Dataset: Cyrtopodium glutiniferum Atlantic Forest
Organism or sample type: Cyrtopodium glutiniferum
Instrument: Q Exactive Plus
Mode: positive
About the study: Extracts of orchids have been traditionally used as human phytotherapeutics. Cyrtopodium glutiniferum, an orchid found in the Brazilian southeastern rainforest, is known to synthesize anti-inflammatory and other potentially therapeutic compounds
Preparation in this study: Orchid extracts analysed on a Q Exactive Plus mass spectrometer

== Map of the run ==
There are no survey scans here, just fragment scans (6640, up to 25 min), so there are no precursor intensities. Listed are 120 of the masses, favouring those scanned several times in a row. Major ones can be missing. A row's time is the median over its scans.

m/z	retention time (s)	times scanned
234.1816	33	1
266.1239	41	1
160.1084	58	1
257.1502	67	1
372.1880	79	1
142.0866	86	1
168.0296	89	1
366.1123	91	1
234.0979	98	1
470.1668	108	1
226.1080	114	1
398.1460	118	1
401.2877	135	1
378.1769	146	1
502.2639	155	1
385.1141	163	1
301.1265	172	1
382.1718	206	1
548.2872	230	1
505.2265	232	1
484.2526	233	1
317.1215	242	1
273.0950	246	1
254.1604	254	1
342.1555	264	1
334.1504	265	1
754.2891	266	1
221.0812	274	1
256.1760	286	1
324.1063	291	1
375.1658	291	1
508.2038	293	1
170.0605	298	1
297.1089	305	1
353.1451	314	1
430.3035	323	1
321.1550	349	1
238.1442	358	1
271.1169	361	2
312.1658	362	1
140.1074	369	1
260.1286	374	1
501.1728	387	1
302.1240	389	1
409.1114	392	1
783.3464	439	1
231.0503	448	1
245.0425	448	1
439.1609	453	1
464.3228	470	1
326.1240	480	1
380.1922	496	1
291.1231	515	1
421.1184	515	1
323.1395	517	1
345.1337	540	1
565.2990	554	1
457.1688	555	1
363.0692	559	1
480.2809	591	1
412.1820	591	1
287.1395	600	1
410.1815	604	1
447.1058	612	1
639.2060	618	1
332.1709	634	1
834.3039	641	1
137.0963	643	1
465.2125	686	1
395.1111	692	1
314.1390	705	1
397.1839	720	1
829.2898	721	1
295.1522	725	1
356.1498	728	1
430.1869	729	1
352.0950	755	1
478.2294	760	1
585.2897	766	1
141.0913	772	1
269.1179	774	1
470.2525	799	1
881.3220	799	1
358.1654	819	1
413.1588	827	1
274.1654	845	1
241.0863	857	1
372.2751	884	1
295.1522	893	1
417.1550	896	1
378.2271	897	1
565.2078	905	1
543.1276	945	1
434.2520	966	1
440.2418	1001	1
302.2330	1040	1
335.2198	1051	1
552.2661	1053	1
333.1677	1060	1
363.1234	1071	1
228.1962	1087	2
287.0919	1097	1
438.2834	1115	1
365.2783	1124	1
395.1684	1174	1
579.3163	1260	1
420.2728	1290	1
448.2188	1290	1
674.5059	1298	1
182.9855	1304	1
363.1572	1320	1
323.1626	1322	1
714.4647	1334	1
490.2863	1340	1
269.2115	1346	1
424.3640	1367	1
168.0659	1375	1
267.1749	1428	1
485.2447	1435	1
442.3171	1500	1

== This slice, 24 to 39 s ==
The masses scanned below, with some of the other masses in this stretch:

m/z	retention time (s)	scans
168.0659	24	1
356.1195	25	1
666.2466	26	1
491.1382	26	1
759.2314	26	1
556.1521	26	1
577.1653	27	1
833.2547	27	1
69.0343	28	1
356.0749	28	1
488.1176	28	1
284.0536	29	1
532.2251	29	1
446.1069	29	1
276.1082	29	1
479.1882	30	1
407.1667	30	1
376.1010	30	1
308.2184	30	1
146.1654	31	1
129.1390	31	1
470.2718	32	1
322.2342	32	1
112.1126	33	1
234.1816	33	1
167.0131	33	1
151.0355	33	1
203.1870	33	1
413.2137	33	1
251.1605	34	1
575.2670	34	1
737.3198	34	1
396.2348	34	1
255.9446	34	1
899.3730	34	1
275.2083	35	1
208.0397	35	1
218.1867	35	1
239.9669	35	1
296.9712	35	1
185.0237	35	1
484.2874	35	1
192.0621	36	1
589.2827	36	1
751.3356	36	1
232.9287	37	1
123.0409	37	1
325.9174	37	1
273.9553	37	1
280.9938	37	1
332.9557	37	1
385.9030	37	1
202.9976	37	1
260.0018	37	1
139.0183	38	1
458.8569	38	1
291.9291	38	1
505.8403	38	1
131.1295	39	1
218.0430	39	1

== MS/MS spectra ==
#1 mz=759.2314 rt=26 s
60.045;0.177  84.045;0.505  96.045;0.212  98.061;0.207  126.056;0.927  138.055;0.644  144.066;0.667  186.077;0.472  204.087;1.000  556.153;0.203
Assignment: Likely formula C28H44N2O23 ([M+H-H2O]+, ion C28H43N2O22+). Likely class: Organooxygen compounds.
Chance of each structure:
  beta-GlcpA-(1->3)-GlcpNAc-(1->4)-GlcpA-(1->3)-GlcpNAc, CC(=O)NC1C(O)OC(CO)C(O)C1OC1OC(C(=O)O)C(OC2OC(CO)C(O)C(OC3OC(C(=O)O)C(O)C(O)C3O)C2NC(C)=O)C(O)C1O as [M+H-H2O]+, p=0.07
  CC(=O)NC1C(O)OC(CO)C(O)C1OC1OC(C(=O)O)C(OC2OC(CO)C(O)C(OC3OC(C(=O)O)=CC(O)C3O)C2NC(C)=O)C(O)C1O as [M+H]+, p=0.07
  not listed, p=0.86
Fragment ions:
  60.045 C2H6NO+
  84.045 C4H6NO+
  96.045 C5H6NO+
  98.061 C5H8NO+
  126.056 C6H8NO2+
  138.055 C7H8NO2+
  144.066 C6H10NO3+
  186.077 C8H12NO4+
  204.087 C8H14NO5+
  556.153 C20H30NO17+

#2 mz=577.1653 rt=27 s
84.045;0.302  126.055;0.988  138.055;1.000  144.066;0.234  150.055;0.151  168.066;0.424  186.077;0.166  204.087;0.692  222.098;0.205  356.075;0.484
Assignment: Tentatively CC(=O)NC1C(O)OC(CO)C(OC2OC(COP(=O)(O)O)C(O)C(OC(C)C(=O)O)C2NC(C)=O)C1O or a related isomer (C19H33N2O16P, [M+H]+).
Chance of each structure for C19H33N2O16P [M+H]+:
  CC(=O)NC1C(O)OC(CO)C(OC2OC(COP(=O)(O)O)C(O)C(OC(C)C(=O)O)C2NC(C)=O)C1O, p=0.18
  not listed, p=0.82
Fragment ions:
  84.045 C4H6NO+
  126.055 C6H8NO2+
  138.055 C7H8NO2+
  144.066 C6H10NO3+
  150.055 C8H8NO2+
  168.066 C8H10NO3+
  186.077 C8H12NO4+
  204.087 C8H14NO5+
  222.098 C8H16NO6+
  356.075 C11H19NO10P+

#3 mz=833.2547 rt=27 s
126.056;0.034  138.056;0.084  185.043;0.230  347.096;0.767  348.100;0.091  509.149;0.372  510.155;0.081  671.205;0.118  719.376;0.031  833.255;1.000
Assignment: Likely formula C30H50O25 ([M+Na]+, ion C30H50NaO25+).
Fragment ions:
  185.043 C6H10NaO5+
  347.096 C12H20NaO10+
  509.149 C18H30NaO15+
  671.205 C24H40NaO20+ loss of C6H10O5
  833.255 C30H50NaO25+ (precursor)

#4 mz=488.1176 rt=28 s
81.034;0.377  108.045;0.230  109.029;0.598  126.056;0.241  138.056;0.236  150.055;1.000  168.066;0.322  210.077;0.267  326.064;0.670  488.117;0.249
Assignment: Candidate ion formulas, none certain: C27H22NO6S+, score 0.65; C21H23NNaO11+, score 0.28. Under C27H22NO6S+: assigned ions: 326.064 C21H12NOS+, 210.077 C10H12NO4+, 168.066 C8H10NO3+, 150.055 C8H8NO2+, 138.056 C7H8NO2+, 126.056 C6H8NO2+, 109.029 C6H5O2+, 108.045 C6H6NO+, 81.034 C5H5O+.

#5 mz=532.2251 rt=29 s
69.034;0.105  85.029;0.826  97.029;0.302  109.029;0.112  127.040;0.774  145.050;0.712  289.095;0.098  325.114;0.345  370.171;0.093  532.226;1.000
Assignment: Best ion formula, uncertain: C20H38NO15+.
Fragment ions:
  69.034 C4H5O+
  85.029 C4H5O2+
  97.029 C5H5O2+
  109.029 C6H5O2+
  127.040 C6H7O3+
  145.050 C6H9O4+
  325.114 C12H21O10+
  532.226 C20H38NO15+ (precursor)

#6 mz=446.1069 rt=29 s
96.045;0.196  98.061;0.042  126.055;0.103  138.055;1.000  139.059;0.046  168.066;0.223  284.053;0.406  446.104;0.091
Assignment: Ion formula C14H25NO13P+; adduct and structure open.
Chance of each structure for C14H26NO14P [M+H-H2O]+:
  beta-Galp-(1->4)-GlcpNAc6P, CC(=O)NC1C(O)OC(COP(=O)(O)O)C(OC2OC(CO)C(O)C(O)C2O)C1O, p=0.08
  beta-ManpNAc4P-(1->4)-Glcp, CC(=O)NC1C(OC2C(CO)OC(O)C(O)C2O)OC(CO)C(OP(=O)(O)O)C1O, p=0.06
  not listed, p=0.86
Fragment ions:
  96.045 C5H6NO+
  98.061 C5H8NO+
  126.055 C6H8NO2+
  138.055 C7H8NO2+
  168.066 C8H10NO3+
  284.053 C8H15NO8P+ loss of C6H10O5
  446.104 C14H25NO13P+ (precursor)

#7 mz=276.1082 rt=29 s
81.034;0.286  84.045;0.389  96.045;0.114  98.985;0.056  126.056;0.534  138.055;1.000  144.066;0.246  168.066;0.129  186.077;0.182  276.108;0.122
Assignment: Ion formula C11H18NO7+; adduct and structure open.
Fragment ions:
  81.034 C5H5O+ loss of C6H13NO6
  84.045 C4H6NO+ loss of C7H12O6
  96.045 C5H6NO+ loss of C6H12O6
  126.056 C6H8NO2+ loss of C5H10O5
  138.055 C7H8NO2+ loss of C4H10O5
  144.066 C6H10NO3+ loss of C5H8O4
  168.066 C8H10NO3+ loss of C3H8O4
  186.077 C8H12NO4+ loss of C3H6O3
  276.108 C11H18NO7+ (precursor)

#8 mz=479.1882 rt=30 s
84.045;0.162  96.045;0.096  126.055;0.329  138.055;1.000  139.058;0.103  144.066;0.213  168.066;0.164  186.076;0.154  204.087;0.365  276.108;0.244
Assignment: Likely (NAG)(NAM)-None, CC(=O)NC1C(OC2C(CO)OC(O)C(NC(C)=O)C2OC(C)C(=O)O)OC(CO)C(O)C1O or a close isomer (C19H32N2O13, [M+H-H2O]+). Likely class: Organooxygen compounds.
Chance of each structure:
  (NAG)(NAM)-None, CC(=O)NC1C(OC2C(CO)OC(O)C(NC(C)=O)C2OC(C)C(=O)O)OC(CO)C(O)C1O as [M+H-H2O]+, p=0.24
  (NAG)(anNAM)-None, CC(=O)NC1C(OC2C3COC(O3)C(NC(C)=O)C2OC(C)C(=O)O)OC(CO)C(O)C1O as [M+H]+, p=0.07
  beta-MurNAc-(1->4)-GlcpNAc, CC(=O)NC1C(O)OC(CO)C(OC2OC(CO)C(O)C(OC(C)C(=O)O)C2NC(C)=O)C1O as [M+H-H2O]+, p=0.07
  CC(=O)NC1C(OC(=O)C(C)OC2C(O)C(CO)OC(O)C2NC(C)=O)OC(CO)C(O)C1O as [M+H-H2O]+, p=0.03
  not listed, p=0.59
Fragment ions:
  84.045 C4H6NO+
  96.045 C5H6NO+
  126.055 C6H8NO2+
  138.055 C7H8NO2+
  144.066 C6H10NO3+
  168.066 C8H10NO3+
  186.076 C8H12NO4+
  204.087 C8H14NO5+
  276.108 C11H18NO7+

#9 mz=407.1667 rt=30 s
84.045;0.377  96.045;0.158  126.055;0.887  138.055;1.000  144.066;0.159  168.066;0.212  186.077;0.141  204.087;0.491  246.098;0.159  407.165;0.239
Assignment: Tentatively NAGOS-2, CC(=O)NC1C(O)OC(CO)C(OC2OC(CO)C(O)C(O)C2NC(C)=O)C1O (C16H28N2O11, [M+H-H2O]+).
Chance of each structure for C16H28N2O11 [M+H-H2O]+:
  NAGOS-2, CC(=O)NC1C(O)OC(CO)C(OC2OC(CO)C(O)C(O)C2NC(C)=O)C1O, p=0.68
  GlcpNAc-(1->3)-GalpNAc, CC(=O)NC1C(OC2C(O)C(CO)OC(O)C2NC(C)=O)OC(CO)C(O)C1O, p=0.07
  CC(=O)NC1C(O)OC(COC2OC(CO)C(O)C(O)C2NC(C)=O)C(O)C1O, p=0.03
  not listed, p=0.22
Fragment ions:
  84.045 C4H6NO+
  96.045 C5H6NO+
  126.055 C6H8NO2+
  138.055 C7H8NO2+
  144.066 C6H10NO3+
  168.066 C8H10NO3+
  186.077 C8H12NO4+
  204.087 C8H14NO5+
  246.098 C10H16NO6+ loss of C6H11NO4
  407.165 C16H27N2O10+ (precursor)

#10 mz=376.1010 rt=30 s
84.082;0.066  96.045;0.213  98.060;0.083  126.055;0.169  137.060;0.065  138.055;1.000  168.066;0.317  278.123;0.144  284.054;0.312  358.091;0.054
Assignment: Candidate ion formulas, none certain: C22H18NO3S+, score 0.53; C16H19NNaO8+, score 0.27; C13H23KNO9+, score 0.18. The first would be C22H17NO3S as [M+H]+. Under C22H18NO3S+: fragments: 358.091 C22H16NO2S+, 284.054 C19H10NS+, 168.066 C8H10NO3+, 138.055 C7H8NO2+, 137.060 C8H9O2+, 126.055 C6H8NO2+, 98.060 C5H8NO+, 96.045 C5H6NO+.

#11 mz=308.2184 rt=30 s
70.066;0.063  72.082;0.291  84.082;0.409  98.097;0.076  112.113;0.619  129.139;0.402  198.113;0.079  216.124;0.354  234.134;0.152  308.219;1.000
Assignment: Likely formula C13H29N3O5 ([M+H]+, ion C13H30N3O5+). Likely class: Organooxygen compounds.
Fragment ions:
  70.066 C4H8N+
  72.082 C4H10N+
  84.082 C5H10N+
  98.097 C6H12N+
  112.113 C7H14N+ loss of C6H16N2O5
  129.139 C7H17N2+ loss of C6H13NO5
  198.113 C10H16NO3+
  216.124 C10H18NO4+
  234.134 C10H20NO5+ loss of C3H10N2
  308.219 C13H30N3O5+ (precursor)

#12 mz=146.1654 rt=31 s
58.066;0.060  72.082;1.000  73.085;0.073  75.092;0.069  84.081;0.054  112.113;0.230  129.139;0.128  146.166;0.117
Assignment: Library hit: spermidine; C7H19N3; [M+H]+; NCCCCNCCCN.
Fragment ions:
  58.066 C3H8N+ loss of C4H12N2
  72.082 C4H10N+ (*CCCCN)
  75.092 C3H11N2+ loss of C4H9N
  129.139 C7H17N2+ loss of NH3
  146.166 C7H20N3+ (precursor)

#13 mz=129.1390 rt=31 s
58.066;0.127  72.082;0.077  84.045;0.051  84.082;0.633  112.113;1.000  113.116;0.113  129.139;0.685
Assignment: Appears at about the same time as scan 12, and the two masses fit one molecule, C7H19N3, as [M+H]+ there and [M+H-NH3]+ here. That would make the ion C7H17N2+.
Fragment ions:
  58.066 C3H8N+ loss of C4H9N
  72.082 C4H10N+ loss of C3H7N
  84.082 C5H10N+ loss of C2H7N
  112.113 C7H14N+ loss of NH3
  129.139 C7H17N2+ (precursor)

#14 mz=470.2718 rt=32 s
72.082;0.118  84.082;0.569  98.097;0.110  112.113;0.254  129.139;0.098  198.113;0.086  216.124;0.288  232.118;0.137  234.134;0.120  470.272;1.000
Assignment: Likely formula C19H39N3O10 ([M+H]+, ion C19H40N3O10+).
Chance of each structure for C19H39N3O10 [M+H]+:
  O=C(CNCCCCNCCCNCC(=O)C(O)C(O)C(O)CO)C(O)C(O)C(O)CO, p=0.11
  NCCCNCCCCNCC(=O)C(O)C(OC1OC(CO)C(O)C(O)C1O)C(O)CO (in silico), p=0.03
  not listed, p=0.86
Fragment ions:
  72.082 C4H10N+
  84.082 C5H10N+
  98.097 C6H12N+
  112.113 C7H14N+
  129.139 C7H17N2+
  198.113 C10H16NO3+
  216.124 C10H18NO4+
  232.118 C10H18NO5+
  234.134 C10H20NO5+
  470.272 C19H40N3O10+ (precursor)

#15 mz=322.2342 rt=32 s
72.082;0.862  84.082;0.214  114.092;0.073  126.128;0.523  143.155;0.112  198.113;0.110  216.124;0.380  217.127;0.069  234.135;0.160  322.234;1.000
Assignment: Likely formula C14H31N3O5 ([M+H]+, ion C14H32N3O5+).
Chance of each structure for C14H31N3O5 [M+H]+:
  NCCCCNCCCCNCC(=O)C(O)C(O)C(O)CO (in silico), p=0.08
  NCCCCNCCCCNCC1(O)OCC(O)C(O)C1O (in silico), p=0.03
  not listed, p=0.89
Fragment ions:
  72.082 C4H10N+
  84.082 C5H10N+
  114.092 C6H12NO+
  126.128 C8H16N+ loss of C6H16N2O5
  143.155 C8H19N2+ loss of C6H13NO5
  234.135 C10H20NO5+ loss of C4H12N2
  322.234 C14H32N3O5+ (precursor)

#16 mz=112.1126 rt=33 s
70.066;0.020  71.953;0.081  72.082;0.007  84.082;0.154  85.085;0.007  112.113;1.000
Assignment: Ion formula C7H14N+; adduct and structure open. Possibly formed in the source.
Fragment ions:
  70.066 C4H8N+ loss of C3H6
  72.082 C4H10N+ loss of C3H4
  84.082 C5H10N+ loss of C2H4
  112.113 C7H14N+ (precursor)

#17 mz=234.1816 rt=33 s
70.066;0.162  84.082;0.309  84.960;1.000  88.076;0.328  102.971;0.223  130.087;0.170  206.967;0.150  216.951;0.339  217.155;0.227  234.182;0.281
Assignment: Likely formula C10H23N3O3 ([M+H]+, ion C10H24N3O3+). Much of the strong signal is not assigned to this ion.

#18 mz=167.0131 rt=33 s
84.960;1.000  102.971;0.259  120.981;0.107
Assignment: Reads as inorganic or metal-containing ion.

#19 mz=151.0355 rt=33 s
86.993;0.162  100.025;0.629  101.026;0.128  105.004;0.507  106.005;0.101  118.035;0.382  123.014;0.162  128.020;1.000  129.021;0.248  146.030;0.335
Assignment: Likely magnesium adduct ion: MgC5H7N2O2+.

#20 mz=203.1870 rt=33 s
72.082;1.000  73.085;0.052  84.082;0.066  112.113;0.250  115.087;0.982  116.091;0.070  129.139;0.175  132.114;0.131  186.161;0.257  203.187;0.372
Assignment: Likely formula C9H22N4O ([M+H]+, ion C9H23N4O+).
Chance of each structure for C9H22N4O [M+H]+:
  NCCCCNCCCNC(=O)CN (in silico), p=0.22
  not listed, p=0.78
Fragment ions:
  72.082 C4H10N+ loss of C5H13N3O
  84.082 C5H10N+ loss of C4H13N3O
  112.113 C7H14N+ loss of C2H9N3O
  115.087 C5H11N2O+ loss of C4H12N2
  129.139 C7H17N2+ loss of C2H6N2O
  132.114 C5H14N3O+ loss of C4H9N
  186.161 C9H20N3O+ loss of NH3
  203.187 C9H23N4O+ (precursor)

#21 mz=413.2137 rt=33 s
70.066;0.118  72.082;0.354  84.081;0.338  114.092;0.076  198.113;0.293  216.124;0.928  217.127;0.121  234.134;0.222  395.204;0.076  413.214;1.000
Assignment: Likely formula C16H32N2O10 ([M+H]+, ion C16H33N2O10+).
Fragment ions:
  70.066 C4H8N+
  72.082 C4H10N+
  84.081 C5H10N+
  114.092 C6H12NO+
  198.113 C10H16NO3+
  216.124 C10H18NO4+ loss of C6H15NO6
  234.134 C10H20NO5+ loss of C6H13NO5
  395.204 C16H31N2O9+ loss of H2O
  413.214 C16H33N2O10+ (precursor)

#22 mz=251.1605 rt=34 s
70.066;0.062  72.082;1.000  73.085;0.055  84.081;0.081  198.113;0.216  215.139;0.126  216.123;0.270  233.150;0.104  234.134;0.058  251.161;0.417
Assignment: Likely formula C10H22N2O5 ([M+H]+, ion C10H23N2O5+).
Chance of each structure for C10H22N2O5 [M+H]+:
  NCCCCNCC(=O)C(O)C(O)C(O)CO (in silico), p=0.05
  NCCCCNC1C(O)OC(CO)C(O)C1O (in silico), p=0.04
  NCCCCNCC1(O)OC(CO)C(O)C1O (in silico), p=0.04
  NCCCCNC(C=O)C(O)C(O)C(O)CO (in silico), p=0.03
  not listed, p=0.84
Fragment ions:
  70.066 C4H8N+ loss of C6H15NO5
  72.082 C4H10N+ loss of C6H13NO5
  84.081 C5H10N+ loss of C5H13NO5
  198.113 C10H16NO3+ loss of 2 H2O + NH3
  215.139 C10H19N2O3+ loss of 2 H2O
  216.123 C10H18NO4+ loss of H2O + NH3
  233.150 C10H21N2O4+ loss of H2O
  234.134 C10H20NO5+ loss of NH3
  251.161 C10H23N2O5+ (precursor)

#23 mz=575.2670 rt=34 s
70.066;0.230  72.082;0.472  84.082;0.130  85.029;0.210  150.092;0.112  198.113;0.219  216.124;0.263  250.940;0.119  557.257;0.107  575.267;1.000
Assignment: Likely formula C22H42N2O15 ([M+H]+, ion C22H43N2O15+).
Fragment ions:
  70.066 C4H8N+
  72.082 C4H10N+
  84.082 C5H10N+
  85.029 C4H5O2+
  150.092 C9H12NO+
  198.113 C10H16NO3+
  216.124 C10H18NO4+
  557.257 C22H41N2O14+ loss of H2O
  575.267 C22H43N2O15+ (precursor)

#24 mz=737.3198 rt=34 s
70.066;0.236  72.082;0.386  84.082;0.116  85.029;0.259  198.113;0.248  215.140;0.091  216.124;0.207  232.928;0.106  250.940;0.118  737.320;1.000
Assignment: Likely formula C28H52N2O20 ([M+H]+, ion C28H53N2O20+).
Fragment ions:
  70.066 C4H8N+
  72.082 C4H10N+
  84.082 C5H10N+
  85.029 C4H5O2+
  198.113 C10H16NO3+
  215.140 C10H19N2O3+
  216.124 C10H18NO4+
  737.320 C28H53N2O20+ (precursor)

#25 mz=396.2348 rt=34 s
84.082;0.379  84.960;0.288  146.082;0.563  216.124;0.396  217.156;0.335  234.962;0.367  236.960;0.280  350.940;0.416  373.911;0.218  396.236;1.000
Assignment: Small ions: 146.082 C6H12NO3+, 84.082 C5H10N+.

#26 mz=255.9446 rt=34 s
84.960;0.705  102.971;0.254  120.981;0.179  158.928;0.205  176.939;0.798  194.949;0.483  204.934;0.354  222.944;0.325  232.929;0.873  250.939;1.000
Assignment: Reads as inorganic or metal-containing ion.

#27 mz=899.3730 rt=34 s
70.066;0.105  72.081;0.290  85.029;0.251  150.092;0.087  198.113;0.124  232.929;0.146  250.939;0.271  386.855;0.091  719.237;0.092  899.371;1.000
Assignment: Small ions: 150.092 C9H12NO+, 85.029 C4H5O2+, 72.081 C4H10N+, 70.066 C4H8N+.

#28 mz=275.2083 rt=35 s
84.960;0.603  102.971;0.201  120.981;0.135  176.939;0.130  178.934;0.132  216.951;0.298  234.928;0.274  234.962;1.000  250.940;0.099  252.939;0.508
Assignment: Best ion formula, uncertain: C12H27N4O3+. Another ion of the same compound would help confirm this. Much of the strong signal is not assigned to this ion.

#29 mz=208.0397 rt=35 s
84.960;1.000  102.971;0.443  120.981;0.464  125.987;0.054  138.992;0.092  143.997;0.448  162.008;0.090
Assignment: Likely calcium adduct ion: CaC7H10N3O2+.

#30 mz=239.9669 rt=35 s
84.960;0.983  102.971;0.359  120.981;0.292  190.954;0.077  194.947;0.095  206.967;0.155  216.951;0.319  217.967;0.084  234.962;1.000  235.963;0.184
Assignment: Reads as inorganic or metal-containing ion.

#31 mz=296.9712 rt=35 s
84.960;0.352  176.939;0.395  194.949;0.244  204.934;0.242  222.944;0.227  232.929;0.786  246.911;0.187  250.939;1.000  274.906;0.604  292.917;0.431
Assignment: Reads as inorganic or metal-containing ion.

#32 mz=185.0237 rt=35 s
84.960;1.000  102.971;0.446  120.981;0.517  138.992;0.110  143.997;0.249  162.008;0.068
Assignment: Likely calcium adduct ion: CaC5H9N2O3+.

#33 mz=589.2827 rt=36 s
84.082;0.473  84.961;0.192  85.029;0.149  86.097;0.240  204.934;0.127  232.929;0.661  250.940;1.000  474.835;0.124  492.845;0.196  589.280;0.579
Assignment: Small ions: 86.097 C5H12N+, 85.029 C4H5O2+, 84.082 C5H10N+.

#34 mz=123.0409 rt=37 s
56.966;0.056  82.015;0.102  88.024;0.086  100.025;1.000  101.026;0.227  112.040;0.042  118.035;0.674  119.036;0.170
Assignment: Likely magnesium adduct ion: MgC4H7N2O+.

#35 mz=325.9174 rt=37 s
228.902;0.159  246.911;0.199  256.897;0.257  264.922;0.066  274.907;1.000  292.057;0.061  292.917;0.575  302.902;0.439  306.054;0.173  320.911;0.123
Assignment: Reads as inorganic or metal-containing ion.

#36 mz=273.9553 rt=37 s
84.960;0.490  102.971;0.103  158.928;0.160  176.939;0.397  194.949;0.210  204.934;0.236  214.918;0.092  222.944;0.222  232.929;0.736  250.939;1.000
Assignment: Reads as inorganic or metal-containing ion.

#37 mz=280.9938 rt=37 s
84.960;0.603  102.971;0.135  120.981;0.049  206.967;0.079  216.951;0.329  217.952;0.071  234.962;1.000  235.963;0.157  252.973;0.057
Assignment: Reads as inorganic or metal-containing ion.

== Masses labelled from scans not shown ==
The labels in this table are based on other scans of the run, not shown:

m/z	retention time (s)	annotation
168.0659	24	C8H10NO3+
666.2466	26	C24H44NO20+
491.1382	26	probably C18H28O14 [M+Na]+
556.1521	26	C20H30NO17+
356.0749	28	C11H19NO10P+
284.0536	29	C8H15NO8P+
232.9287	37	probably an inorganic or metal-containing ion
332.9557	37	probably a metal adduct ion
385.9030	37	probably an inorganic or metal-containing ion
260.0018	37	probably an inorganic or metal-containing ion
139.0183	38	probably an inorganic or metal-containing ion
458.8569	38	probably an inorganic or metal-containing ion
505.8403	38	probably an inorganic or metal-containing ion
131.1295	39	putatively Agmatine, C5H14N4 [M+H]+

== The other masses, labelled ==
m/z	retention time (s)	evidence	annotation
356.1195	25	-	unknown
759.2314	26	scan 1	probably C28H44N2O23 [M+H-H2O]+
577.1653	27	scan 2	tentatively CC(=O)NC1C(O)OC(CO)C(OC2OC(COP(=O)(O)O)C(O)C(OC(C)C(=O)O)C2NC(C)=O)C1O or an isomer, C19H33N2O16P [M+H]+
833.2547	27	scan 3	probably C30H50O25 [M+Na]+
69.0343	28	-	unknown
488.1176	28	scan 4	unknown
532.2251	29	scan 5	tentatively C20H38NO15+
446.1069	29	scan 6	C14H25NO13P+
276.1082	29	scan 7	C11H18NO7+
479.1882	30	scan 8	likely (NAG)(NAM)-None or an isomer, C19H32N2O13 [M+H-H2O]+
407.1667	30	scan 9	tentatively NAGOS-2, C16H28N2O11 [M+H-H2O]+
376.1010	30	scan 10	unknown
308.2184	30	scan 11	probably C13H29N3O5 [M+H]+
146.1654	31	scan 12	putatively spermidine, C7H19N3 [M+H]+
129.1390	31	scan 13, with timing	probably [M+H-NH3]+ of the molecule that gives 146.1654 (putatively spermidine)
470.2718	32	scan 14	probably C19H39N3O10 [M+H]+
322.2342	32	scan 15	probably C14H31N3O5 [M+H]+
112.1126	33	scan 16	C7H14N+
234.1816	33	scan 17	probably C10H23N3O3 [M+H]+ (the spectrum may be mixed)
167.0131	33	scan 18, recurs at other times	probably an inorganic or metal-containing ion (perhaps background, or a peak's tail)
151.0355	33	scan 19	probably a magnesium adduct ion
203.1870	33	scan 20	probably C9H22N4O [M+H]+
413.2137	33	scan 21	probably C16H32N2O10 [M+H]+
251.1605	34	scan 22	probably C10H22N2O5 [M+H]+
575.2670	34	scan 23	probably C22H42N2O15 [M+H]+
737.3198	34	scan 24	probably C28H52N2O20 [M+H]+
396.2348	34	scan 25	unknown
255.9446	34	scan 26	probably an inorganic or metal-containing ion
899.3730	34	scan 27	unknown
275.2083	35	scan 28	tentatively C12H27N4O3+ (the spectrum may be mixed)
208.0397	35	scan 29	probably a calcium adduct ion
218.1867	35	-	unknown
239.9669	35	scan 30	probably an inorganic or metal-containing ion
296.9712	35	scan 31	probably an inorganic or metal-containing ion
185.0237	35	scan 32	probably a calcium adduct ion
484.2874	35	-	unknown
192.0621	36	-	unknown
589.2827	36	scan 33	unknown
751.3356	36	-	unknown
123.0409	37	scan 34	probably a magnesium adduct ion
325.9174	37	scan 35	probably an inorganic or metal-containing ion
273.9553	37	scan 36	probably an inorganic or metal-containing ion
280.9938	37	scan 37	probably an inorganic or metal-containing ion
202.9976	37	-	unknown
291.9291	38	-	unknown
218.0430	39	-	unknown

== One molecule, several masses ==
- At 31 s, 2 masses probably come from one molecule, putatively spermidine (C7H19N3): 146.1654 [M+H]+ and 129.1390 [M+H-NH3]+.